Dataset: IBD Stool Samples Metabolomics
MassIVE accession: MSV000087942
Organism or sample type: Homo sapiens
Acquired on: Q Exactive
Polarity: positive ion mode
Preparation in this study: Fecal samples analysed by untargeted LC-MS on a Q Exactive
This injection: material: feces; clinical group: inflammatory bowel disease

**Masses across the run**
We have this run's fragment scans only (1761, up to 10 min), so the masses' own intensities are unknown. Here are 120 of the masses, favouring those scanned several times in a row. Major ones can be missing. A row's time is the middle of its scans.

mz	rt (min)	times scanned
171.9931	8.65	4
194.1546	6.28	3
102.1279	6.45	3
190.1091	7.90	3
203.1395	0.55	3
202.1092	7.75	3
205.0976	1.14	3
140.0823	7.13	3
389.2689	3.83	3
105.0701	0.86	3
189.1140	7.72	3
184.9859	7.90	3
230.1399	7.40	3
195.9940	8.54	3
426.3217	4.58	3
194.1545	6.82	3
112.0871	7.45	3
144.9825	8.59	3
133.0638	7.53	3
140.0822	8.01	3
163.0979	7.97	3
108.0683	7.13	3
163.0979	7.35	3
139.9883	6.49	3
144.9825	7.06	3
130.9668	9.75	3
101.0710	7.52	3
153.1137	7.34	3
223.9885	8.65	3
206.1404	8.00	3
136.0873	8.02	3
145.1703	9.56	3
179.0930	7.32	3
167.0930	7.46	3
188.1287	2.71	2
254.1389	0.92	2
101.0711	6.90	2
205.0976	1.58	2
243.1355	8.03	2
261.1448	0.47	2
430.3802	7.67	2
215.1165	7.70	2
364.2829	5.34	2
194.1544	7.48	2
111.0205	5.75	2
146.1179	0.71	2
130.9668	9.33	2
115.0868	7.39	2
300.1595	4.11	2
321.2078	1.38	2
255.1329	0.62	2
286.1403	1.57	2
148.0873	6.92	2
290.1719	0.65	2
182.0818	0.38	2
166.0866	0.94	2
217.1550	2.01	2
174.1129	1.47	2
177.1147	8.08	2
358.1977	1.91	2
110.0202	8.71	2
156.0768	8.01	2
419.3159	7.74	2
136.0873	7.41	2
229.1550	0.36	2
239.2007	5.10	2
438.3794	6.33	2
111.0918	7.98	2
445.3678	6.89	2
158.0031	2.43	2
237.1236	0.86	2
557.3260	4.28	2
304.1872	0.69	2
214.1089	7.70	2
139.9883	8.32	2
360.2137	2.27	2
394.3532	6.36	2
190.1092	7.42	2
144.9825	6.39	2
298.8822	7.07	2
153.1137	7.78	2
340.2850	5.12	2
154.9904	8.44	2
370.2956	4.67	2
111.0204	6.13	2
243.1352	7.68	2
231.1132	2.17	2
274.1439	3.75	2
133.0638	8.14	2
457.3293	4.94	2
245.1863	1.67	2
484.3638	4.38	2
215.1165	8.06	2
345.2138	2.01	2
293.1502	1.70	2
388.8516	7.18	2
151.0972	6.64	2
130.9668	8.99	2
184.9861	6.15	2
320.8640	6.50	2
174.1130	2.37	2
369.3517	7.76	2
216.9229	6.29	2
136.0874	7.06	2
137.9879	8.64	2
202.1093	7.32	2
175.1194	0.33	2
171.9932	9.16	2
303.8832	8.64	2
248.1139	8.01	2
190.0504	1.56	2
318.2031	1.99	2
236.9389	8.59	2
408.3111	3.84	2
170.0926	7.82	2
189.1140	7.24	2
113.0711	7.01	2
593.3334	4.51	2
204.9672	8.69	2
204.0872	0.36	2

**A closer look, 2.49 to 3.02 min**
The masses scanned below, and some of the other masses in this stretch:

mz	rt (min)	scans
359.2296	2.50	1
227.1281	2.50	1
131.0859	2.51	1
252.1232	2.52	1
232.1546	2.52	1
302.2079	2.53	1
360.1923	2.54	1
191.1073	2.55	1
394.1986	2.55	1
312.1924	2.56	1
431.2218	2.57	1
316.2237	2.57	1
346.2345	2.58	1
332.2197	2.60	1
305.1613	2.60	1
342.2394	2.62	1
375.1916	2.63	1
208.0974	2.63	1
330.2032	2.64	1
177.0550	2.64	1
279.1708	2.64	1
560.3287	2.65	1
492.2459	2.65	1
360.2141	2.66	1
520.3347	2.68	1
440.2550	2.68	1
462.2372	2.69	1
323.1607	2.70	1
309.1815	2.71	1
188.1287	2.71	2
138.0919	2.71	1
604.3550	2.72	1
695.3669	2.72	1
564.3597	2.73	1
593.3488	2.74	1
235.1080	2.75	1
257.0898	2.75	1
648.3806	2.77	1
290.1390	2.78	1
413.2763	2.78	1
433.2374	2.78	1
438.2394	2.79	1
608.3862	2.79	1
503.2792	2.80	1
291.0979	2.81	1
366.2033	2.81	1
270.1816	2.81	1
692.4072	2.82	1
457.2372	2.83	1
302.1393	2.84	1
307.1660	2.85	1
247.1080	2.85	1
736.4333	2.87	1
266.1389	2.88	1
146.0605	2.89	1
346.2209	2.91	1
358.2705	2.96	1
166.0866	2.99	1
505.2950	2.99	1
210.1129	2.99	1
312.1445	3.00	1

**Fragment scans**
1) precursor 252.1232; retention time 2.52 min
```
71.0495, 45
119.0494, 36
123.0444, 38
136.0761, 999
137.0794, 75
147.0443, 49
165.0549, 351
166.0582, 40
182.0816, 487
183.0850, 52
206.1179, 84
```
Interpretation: Characteristic ions: 136.0761 tyrosine immonium. Neutral formula C13H17NO4 ([M+H]+); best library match Tyr-C4:0, SMILES CCCC(=O)NC(Cc1ccc(O)cc1)C(=O)O. No standard was run, so an isomer is possible.

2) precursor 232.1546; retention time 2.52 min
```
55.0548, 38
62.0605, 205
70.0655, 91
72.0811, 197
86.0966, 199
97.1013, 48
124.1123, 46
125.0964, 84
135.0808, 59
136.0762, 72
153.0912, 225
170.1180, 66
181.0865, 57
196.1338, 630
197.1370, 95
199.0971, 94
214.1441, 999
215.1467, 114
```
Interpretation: Peaks explained: 214.1441 C11H20NO3+, 196.1338 C11H18NO2+, 153.0912 C9H13O2+, 62.0605 C2H8NO+. Composition C11H22NO4+; not identified further. (p = 0.99)

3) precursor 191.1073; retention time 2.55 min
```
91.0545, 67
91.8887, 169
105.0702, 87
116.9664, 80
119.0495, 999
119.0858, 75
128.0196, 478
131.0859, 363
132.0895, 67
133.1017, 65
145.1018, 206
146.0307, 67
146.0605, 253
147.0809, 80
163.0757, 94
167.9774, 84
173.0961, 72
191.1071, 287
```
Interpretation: Composition C12H15O2+; not identified further. May be an in-source fragment. (p = 0.99)

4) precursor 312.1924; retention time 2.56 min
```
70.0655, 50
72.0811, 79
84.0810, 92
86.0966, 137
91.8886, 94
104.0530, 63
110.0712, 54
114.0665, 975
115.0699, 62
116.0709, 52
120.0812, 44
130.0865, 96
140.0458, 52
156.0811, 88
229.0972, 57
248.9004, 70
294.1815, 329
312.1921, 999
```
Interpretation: Assigned product ions: 294.1815 C15H24N3O3+, 156.0811 C11H10N+, 130.0865 C6H12NO2+, 114.0665 C4H8N3O+, 86.0966 C5H12N+, 84.0810 C5H10N+. Ion formula probably C15H26N3O4+. (p = 0.57)

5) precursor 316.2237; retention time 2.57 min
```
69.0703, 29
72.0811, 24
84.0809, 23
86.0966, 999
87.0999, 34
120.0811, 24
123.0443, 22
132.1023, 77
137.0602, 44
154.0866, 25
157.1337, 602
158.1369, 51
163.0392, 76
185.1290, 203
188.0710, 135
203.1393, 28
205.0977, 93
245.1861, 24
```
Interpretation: Assigned product ions: 185.1290 C9H17N2O2+, 163.0392 C9H7O3+, 157.1337 C8H17N2O+, 137.0602 C8H9O2+, 132.1023 C6H14NO2+, 86.0966 C5H12N+. Likely formula C15H29N3O4 ([M+H]+, ion C15H30N3O4+). (p = 0.98).
Possible structures for C15H29N3O4 [M+H]+ (probability): Ala-Ile-Ile, CCC(C)C(NC(=O)C(NC(=O)C(C)N)C(C)CC)C(=O)O, p=0.08; Ala-Ile-Leu, CCC(C)C(NC(=O)C(C)N)C(=O)NC(CC(C)C)C(=O)O, p=0.06; Ala-Leu-Ile, CCC(C)C(NC(=O)C(CC(C)C)NC(=O)C(C)N)C(=O)O, p=0.05; Ala-Leu-Leu, CC(C)CC(NC(=O)C(CC(C)C)NC(=O)C(C)N)C(=O)O, p=0.03; other, p=0.78

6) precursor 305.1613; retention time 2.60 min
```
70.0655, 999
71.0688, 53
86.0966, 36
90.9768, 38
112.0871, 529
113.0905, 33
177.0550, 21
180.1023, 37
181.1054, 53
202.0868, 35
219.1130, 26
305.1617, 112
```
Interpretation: Assigned ions: 112.0871 C5H10N3+, 70.0655 C4H8N+. Ion formula probably C15H21N4O3+. (p = 0.54).
Possible structures for C15H20N4O3 [M+H]+ (probability): COc1cc(C=CC(=O)NC2CCCN2C(=N)N)ccc1O (in silico), p=0.13; other, p=0.87

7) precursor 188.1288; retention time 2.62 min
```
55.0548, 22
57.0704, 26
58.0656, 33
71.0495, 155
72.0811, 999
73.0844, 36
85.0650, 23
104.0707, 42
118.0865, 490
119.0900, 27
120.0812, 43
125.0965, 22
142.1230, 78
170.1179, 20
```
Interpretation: Assigned ions: 118.0865 C5H12NO2+, 72.0811 C4H10N+, 71.0495 C4H7O+. Likely formula C9H17NO3 ([M+H]+, ion C9H18NO3+). (p = 0.97). Class: Carboxylic acids and derivatives.
Possible structures for C9H17NO3 [M+H]+ (probability): 2-(butanoylamino)pentanoic acid, CCCC(=O)NC(CCC)C(=O)O, p=0.06; 3-methyl-2-(2-methylpropanoylamino)butanoic acid, CC(C)C(=O)NC(C(=O)O)C(C)C, p=0.06; Val-C4:0, CCCC(=O)NC(C(=O)O)C(C)C (in silico), p=0.04; other, p=0.84

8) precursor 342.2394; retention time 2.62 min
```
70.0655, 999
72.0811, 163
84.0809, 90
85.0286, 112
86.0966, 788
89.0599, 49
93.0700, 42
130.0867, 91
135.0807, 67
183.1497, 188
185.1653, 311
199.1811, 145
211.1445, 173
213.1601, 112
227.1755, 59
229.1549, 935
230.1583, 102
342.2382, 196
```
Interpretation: Marker ions: 86.0966 leucine/isoleucine immonium, 72.0811 valine immonium, 70.0655 pyrrolinium (proline/pyrrolidine immonium). Level 3: C17H31N3O4 | [M+H]+ | diprotin A or isomer | CCC(C)C(N)C(=O)N1CCCC1C(=O)NC(C(=O)O)C(C)CC. Compound class: Organic acids and derivatives / Carboxylic acids and derivatives.

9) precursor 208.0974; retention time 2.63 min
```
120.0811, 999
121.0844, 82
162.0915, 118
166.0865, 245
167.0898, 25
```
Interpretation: Neutral losses: C2H2O (ketene) to 166.0865. Diagnostic: 120.0811 phenylalanine immonium. C11H13NO3, seen as [M+H]+. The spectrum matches N-acetylphenylalanine, CC(=O)NC(Cc1ccccc1)C(=O)O (MSI level 2). No standard was run, so an isomer is possible. Belongs to Organic acids and derivatives > Carboxylic acids and derivatives.

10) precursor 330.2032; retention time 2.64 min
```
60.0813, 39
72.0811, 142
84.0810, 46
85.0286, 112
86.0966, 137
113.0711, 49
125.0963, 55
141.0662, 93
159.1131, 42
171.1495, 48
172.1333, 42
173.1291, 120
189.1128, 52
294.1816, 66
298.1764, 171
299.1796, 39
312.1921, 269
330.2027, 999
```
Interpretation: Assigned ions: 312.1921 C15H26N3O4+, 298.1764 C14H24N3O4+. Composition C15H28N3O5+; not identified further. (p = 0.97)

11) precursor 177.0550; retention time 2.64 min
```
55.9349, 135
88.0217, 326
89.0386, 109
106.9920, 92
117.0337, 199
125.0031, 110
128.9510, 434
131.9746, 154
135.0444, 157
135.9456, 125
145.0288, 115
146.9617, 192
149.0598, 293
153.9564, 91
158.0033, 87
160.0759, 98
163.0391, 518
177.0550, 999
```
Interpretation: Mass differences fit CO to 149.0598, CH4O to 145.0288, C2H2O to 135.0444, C2H4O2 to 117.0337. Fragments: 163.0391 C9H7O3+, 149.0598 C9H9O2+, 135.0444 C8H7O2+, 117.0337 C8H5O+. [M+H-H2O]+ of C10H10O4; best candidate, uncertain: IsoFerulic acid, COc1ccc(C=CC(=O)O)cc1O.

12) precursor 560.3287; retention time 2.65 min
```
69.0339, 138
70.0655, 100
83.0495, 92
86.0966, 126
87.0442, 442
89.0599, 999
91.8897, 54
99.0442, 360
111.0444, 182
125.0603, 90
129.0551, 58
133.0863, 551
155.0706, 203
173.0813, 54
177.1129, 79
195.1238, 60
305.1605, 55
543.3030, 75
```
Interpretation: Fragments: 133.0863 C6H13O3+, 89.0599 C4H9O2+, 87.0442 C4H7O2+. Likely formula C24H46O13 ([M+NH4]+, ion C24H50NO13+). (p = 0.97)

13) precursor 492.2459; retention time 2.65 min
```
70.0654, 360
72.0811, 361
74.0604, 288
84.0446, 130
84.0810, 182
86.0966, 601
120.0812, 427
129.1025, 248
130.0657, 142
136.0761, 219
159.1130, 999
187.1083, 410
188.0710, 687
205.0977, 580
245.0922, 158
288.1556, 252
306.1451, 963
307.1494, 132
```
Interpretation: Fragment formulas: 306.1451 C15H20N3O4+, 188.0710 C11H10NO2+, 159.1130 C7H15N2O2+, 86.0966 C5H12N+. Likely formula C23H33N5O7 ([M+H]+, ion C23H34N5O7+). (p = 0.96).
Possible structures for C23H33N5O7 [M+H]+ (probability): CC(C)C(NC(=O)C(N)CO)C(=O)NC(C(=O)NC(Cc1c[nH]c2ccccc12)C(=O)O)C(C)O (in silico), p=0.21; other, p=0.79

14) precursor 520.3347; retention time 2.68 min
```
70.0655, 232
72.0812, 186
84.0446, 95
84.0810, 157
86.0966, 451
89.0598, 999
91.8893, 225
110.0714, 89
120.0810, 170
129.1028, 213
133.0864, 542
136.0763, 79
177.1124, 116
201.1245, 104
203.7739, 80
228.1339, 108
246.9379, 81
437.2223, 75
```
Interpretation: Assigned product ions: 177.1124 C8H17O4+, 133.0864 C6H13O3+, 89.0598 C4H9O2+. Ion formula probably C22H50NO12+. (p = 0.81) Class: Organooxygen compounds.

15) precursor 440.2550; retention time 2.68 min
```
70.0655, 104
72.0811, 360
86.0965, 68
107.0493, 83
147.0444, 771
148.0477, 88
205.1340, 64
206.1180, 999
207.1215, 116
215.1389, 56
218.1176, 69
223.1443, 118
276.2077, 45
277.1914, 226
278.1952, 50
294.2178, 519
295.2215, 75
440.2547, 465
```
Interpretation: Assigned ions: 206.1180 C12H16NO2+, 147.0444 C9H7O2+. Level 3: related to the [M+H]+ ion of Dicoumaroyl Spermidine, O=C(C=Cc1ccc(O)cc1)NCCCCNCCCNC(=O)C=Cc1ccc(O)cc1, with +H2 (+2.0157 Da). That gives C25H33N3O4 ([M+H]+). Treat the relationship as a lead only.

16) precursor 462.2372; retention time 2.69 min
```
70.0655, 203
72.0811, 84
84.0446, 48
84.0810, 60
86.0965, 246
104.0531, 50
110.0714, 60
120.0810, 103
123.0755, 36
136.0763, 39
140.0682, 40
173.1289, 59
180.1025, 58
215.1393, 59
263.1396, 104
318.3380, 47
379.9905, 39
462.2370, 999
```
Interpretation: Comes out with scan 15, and the two masses fit one molecule, C25H33N3O4, as [M+H]+ there and [M+Na]+ here. So this ion is probably C25H33N3NaO4+.

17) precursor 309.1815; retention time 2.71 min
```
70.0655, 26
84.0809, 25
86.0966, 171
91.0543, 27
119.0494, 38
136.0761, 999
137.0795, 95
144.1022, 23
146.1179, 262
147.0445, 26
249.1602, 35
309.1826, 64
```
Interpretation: Fragments: 146.1179 C7H16NO2+, 136.0761 C8H10NO+, 86.0966 C5H12N+. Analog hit: H-Tyr-Leu-OH | CC(C)CC(NC(=O)C(N)Cc1ccc(O)cc1)C(=O)O | [M+H]+ | delta +14.0157 | +CH2. Formula C16H24N2O4, [M+H]+. Reads as one more CH2 (methylated form or homolog). The link is tentative.

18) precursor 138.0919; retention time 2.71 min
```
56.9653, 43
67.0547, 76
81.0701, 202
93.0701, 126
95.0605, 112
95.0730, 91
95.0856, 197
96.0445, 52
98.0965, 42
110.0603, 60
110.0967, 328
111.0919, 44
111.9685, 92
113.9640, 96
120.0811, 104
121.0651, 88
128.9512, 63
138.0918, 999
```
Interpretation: Fragments: 110.0967 C7H12N+, 81.0701 C6H9+. Composition C8H12NO+; not identified further. (p = 0.92)

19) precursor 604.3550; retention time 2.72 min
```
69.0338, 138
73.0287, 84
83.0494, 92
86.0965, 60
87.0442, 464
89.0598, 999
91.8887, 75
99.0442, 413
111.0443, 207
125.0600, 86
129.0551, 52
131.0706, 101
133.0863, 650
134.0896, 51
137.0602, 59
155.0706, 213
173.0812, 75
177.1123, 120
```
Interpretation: Likely formula C26H50O14 ([M+NH4]+, ion C26H54NO14+). (p = 0.93)

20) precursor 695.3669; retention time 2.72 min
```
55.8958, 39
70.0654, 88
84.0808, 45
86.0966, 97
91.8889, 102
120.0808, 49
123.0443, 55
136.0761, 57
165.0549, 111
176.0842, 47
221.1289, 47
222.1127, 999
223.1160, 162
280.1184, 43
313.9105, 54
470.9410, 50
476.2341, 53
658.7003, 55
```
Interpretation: Fragment formulas: 222.1127 C12H16NO3+, 165.0549 C9H9O3+, 136.0761 C8H10NO+, 123.0443 C7H7O2+, 86.0966 C5H12N+, 70.0654 C4H8N+. Tentatively NCCCN(CCCCN(CCCNC(=O)CCc1ccc(O)c(O)c1)C(=O)CCc1ccc(O)c(O)c1)C(=O)CCc1ccc(O)c(O)c1 or a related isomer (C37H50N4O9, [M+H]+). (p = 0.52).
Possible structures for C37H50N4O9 [M+H]+ (probability): NCCCN(CCCCN(CCCNC(=O)CCc1ccc(O)c(O)c1)C(=O)CCc1ccc(O)c(O)c1)C(=O)CCc1ccc(O)c(O)c1, p=0.21; O=C(CCc1ccc(O)c(O)c1)NCCCNCCCCN(CCCNC(=O)CCc1ccc(O)c(O)c1)C(=O)CCc1ccc(O)c(O)c1 (in silico), p=0.12; NCCCNCCCCNCCC(C(=O)CCc1ccc(O)c(O)c1)N(C(=O)CCc1ccc(O)c(O)c1)C(=O)CCc1ccc(O)c(O)c1, p=0.04; other, p=0.63

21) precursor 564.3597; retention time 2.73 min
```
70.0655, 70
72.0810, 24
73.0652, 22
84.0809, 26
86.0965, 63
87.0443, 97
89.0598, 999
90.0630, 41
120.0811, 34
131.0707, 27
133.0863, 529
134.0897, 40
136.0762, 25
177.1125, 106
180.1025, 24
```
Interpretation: Fragments: 133.0863 C6H13O3+, 89.0598 C4H9O2+. Composition C24H54NO13+; not identified further. (p = 1.00)

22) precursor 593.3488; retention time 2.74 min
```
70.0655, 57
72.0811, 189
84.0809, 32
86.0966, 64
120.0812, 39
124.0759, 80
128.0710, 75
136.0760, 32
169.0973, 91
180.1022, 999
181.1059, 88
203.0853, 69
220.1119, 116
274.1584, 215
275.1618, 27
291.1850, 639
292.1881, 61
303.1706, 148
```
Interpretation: Fragments with one fitting formula: 169.0973 C8H13N2O2+, 128.0710 C6H10NO2+, 124.0759 C7H10NO+, 86.0966 C5H12N+, 72.0811 C4H10N+.

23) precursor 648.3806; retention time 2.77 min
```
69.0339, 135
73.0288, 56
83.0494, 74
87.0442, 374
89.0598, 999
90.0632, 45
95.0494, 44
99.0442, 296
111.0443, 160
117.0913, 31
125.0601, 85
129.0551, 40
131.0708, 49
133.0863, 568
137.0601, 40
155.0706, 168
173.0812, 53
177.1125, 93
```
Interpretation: Assigned product ions: 133.0863 C6H13O3+, 89.0598 C4H9O2+. Likely formula C28H54O15 ([M+NH4]+, ion C28H58NO15+). (p = 0.96).
Possible structures for C28H54O15 [M+NH4]+ (probability): OCCOCCOCCOCCOCCOCCOC1COC2C(OCCOCCOCCOCCOCCO)COC12 (in silico), p=0.14; other, p=0.86

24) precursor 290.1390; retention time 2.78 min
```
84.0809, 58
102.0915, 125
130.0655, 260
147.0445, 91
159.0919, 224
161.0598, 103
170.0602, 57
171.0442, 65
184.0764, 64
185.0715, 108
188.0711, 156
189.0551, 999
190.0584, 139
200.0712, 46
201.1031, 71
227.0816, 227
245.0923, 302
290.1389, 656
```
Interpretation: Assigned product ions: 189.0551 C11H9O3+, 188.0711 C11H10NO2+, 130.0655 C9H8N+, 102.0915 C5H12NO+. [M+H]+ of C16H19NO4; best candidate, uncertain: O=C(C=CC=Cc1ccc(O)c(O)c1)N1CCC(O)CC1. (p = 0.64).
Possible structures for C16H19NO4 [M+H]+ (probability): O=C(C=CC=Cc1ccc(O)c(O)c1)N1CCC(O)CC1, p=0.64; other, p=0.36

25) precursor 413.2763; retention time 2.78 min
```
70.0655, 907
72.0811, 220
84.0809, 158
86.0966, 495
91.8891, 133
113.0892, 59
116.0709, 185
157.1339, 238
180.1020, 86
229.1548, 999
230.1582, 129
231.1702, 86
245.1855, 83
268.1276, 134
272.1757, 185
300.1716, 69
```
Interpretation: Assigned product ions: 229.1548 C11H21N2O3+, 157.1339 C8H17N2O+, 86.0966 C5H12N+, 70.0655 C4H8N+. Likely formula C20H36N4O5 ([M+H]+, ion C20H37N4O5+). (p = 0.96) Class: Polypeptides.

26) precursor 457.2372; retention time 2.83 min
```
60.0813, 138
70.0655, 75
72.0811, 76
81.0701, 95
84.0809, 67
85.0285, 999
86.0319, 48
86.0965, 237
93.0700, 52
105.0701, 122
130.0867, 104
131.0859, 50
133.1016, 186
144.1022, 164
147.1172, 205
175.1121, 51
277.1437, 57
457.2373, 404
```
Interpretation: Assigned product ions: 147.1172 C11H15+, 144.1022 C7H14NO2+, 133.1016 C10H13+, 86.0965 C5H12N+, 85.0285 C4H5O2+, 60.0813 C3H10N+. Ion formula probably C22H37N2O6S+. (p = 0.58)

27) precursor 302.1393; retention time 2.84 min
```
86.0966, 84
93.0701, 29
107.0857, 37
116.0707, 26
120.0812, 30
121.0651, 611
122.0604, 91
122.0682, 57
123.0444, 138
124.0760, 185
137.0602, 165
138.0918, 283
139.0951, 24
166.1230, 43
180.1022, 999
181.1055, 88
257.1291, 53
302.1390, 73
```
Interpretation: Fragment formulas: 180.1022 C10H14NO2+, 138.0918 C8H12NO+, 121.0651 C8H9O+. [M+H]+ of C17H19NO4; best candidate, uncertain: Dihydro-N-Caffeoyltyramine, O=C(CCc1ccc(O)c(O)c1)NCCc1ccc(O)cc1. (p = 0.66).
Possible structures for C17H19NO4 [M+H]+ (probability): Dihydro-N-Caffeoyltyramine, O=C(CCc1ccc(O)c(O)c1)NCCc1ccc(O)cc1, p=0.66; O=CN1CCC2=C(CCC(=O)C2)C1Cc1ccc(O)c(O)c1, p=0.12; other, p=0.22

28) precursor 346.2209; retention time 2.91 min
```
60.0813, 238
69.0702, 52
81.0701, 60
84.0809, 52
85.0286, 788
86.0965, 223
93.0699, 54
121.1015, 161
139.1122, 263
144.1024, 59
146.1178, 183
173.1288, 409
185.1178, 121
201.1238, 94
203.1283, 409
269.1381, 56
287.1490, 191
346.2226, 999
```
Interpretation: Assigned ions: 203.1283 C10H19O4+, 85.0286 C4H5O2+. A weak lead: CAR 10:1;O2, C17H31NO6, [M+H]+. (p = 0.66)

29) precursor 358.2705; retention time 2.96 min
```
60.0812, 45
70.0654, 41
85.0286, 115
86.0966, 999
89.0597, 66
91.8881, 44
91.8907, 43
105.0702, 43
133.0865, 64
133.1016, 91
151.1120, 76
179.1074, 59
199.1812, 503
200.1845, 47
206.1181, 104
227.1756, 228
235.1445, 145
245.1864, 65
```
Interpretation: Assigned ions: 227.1756 C12H23N2O2+, 199.1812 C11H23N2O+, 86.0966 C5H12N+, 85.0286 C4H5O2+. Likely formula C18H35N3O4 ([M+H]+, ion C18H36N3O4+). (p = 0.93).
Possible structures for C18H35N3O4 [M+H]+ (probability): Leu-leu-leu, CC(C)CC(N)C(=O)NC(CC(C)C)C(=O)NC(CC(C)C)C(=O)O, p=0.15; Ile-Ile-Ile, CCC(C)C(N)C(=O)NC(C(=O)NC(C(=O)O)C(C)CC)C(C)CC, p=0.04; other, p=0.81

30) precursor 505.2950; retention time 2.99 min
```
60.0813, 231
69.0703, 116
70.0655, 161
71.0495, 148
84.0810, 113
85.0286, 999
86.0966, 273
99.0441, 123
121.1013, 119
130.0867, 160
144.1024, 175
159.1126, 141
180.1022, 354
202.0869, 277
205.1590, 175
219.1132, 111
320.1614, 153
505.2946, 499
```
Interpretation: Fragments with one fitting formula: 144.1024 C7H14NO2+, 86.0966 C5H12N+, 85.0286 C4H5O2+, 70.0655 C4H8N+, 60.0813 C3H10N+. Possible markers: 86.0966 (leucine or isoleucine immonium), 85.0286 (the acylcarnitine marker), 70.0655 (proline immonium).

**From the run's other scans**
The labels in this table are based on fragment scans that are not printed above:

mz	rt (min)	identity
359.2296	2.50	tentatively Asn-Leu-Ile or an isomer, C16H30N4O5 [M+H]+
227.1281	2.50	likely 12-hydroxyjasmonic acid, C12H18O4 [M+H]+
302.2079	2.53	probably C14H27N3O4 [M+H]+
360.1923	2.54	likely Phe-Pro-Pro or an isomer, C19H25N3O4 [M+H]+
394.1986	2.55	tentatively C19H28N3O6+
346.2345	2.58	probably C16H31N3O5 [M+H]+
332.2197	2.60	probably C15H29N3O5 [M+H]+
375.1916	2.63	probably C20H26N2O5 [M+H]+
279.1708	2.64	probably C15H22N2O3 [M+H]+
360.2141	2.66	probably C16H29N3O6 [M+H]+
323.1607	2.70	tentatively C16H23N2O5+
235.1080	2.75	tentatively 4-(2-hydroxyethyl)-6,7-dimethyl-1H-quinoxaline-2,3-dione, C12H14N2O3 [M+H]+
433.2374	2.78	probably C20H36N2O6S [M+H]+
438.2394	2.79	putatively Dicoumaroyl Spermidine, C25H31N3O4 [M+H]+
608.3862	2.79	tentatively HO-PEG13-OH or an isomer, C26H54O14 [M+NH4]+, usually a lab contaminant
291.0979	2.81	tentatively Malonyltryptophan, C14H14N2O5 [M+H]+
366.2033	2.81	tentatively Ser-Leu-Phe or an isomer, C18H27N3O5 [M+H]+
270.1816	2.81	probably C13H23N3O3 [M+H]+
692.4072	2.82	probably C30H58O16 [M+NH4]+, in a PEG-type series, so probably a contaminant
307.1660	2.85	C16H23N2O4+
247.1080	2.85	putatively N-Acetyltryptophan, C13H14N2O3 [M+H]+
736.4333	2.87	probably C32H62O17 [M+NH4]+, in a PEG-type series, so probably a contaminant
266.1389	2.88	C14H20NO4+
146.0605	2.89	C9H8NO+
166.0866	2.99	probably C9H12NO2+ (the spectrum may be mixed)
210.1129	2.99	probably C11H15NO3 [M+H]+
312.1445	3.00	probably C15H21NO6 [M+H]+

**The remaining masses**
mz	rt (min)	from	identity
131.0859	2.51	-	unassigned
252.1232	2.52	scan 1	putatively Tyr-C4:0, C13H17NO4 [M+H]+
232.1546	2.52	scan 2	C11H22NO4+
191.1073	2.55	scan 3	C12H15O2+
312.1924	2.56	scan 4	tentatively C15H26N3O4+
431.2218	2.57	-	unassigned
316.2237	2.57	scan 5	probably C15H29N3O4 [M+H]+
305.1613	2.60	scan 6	tentatively C15H21N4O3+
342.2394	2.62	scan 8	tentatively diprotin A or an isomer, C17H31N3O4 [M+H]+
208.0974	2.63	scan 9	putatively N-acetylphenylalanine, C11H13NO3 [M+H]+
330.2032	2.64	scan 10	C15H28N3O5+
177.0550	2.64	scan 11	tentatively IsoFerulic acid, C10H10O4 [M+H-H2O]+
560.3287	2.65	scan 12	probably C24H46O13 [M+NH4]+, in a PEG-type series, so probably a contaminant
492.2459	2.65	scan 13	probably C23H33N5O7 [M+H]+
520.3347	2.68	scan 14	tentatively C22H50NO12+
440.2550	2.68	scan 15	probably C25H33N3O4 [M+H]+
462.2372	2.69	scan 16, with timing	probably [M+Na]+ of the molecule that gives 440.2550 (C25H33N3O4)
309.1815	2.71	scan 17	probably C16H24N2O4 [M+H]+
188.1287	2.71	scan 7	probably C9H17NO3 [M+H]+
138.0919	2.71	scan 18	C8H12NO+
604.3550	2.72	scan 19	probably C26H50O14 [M+NH4]+, in a PEG-type series, so probably a contaminant
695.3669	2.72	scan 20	tentatively NCCCN(CCCCN(CCCNC(=O)CCc1ccc(O)c(O)c1)C(=O)CCc1ccc(O)c(O)c1)C(=O)CCc1ccc(O)c(O)c1 or an isomer, C37H50N4O9 [M+H]+
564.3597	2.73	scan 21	C24H54NO13+
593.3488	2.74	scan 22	unassigned
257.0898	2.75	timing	probably [M+Na]+ of the molecule that gives 235.1080 (C12H14N2O3)
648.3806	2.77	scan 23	probably C28H54O15 [M+NH4]+, in a PEG-type series, so probably a contaminant
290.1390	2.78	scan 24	tentatively O=C(C=CC=Cc1ccc(O)c(O)c1)N1CCC(O)CC1, C16H19NO4 [M+H]+
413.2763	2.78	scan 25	probably C20H36N4O5 [M+H]+
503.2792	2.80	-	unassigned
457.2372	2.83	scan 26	tentatively C22H37N2O6S+
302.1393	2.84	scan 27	tentatively Dihydro-N-Caffeoyltyramine, C17H19NO4 [M+H]+
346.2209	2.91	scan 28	tentatively CAR 10:1;O2, C17H31NO6 [M+H]+
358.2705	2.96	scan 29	probably C18H35N3O4 [M+H]+
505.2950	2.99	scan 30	unassigned

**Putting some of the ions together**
- At 2.68 min, 2 masses probably come from one molecule, C25H33N3O4: 440.2550 [M+H]+ and 462.2372 [M+Na]+.
- At 2.75 min, 2 masses probably come from one molecule, tentatively 4-(2-hydroxyethyl)-6,7-dimethyl-1H-quinoxaline-2,3-dione (C12H14N2O3): 235.1080 [M+H]+ and 257.0898 [M+Na]+.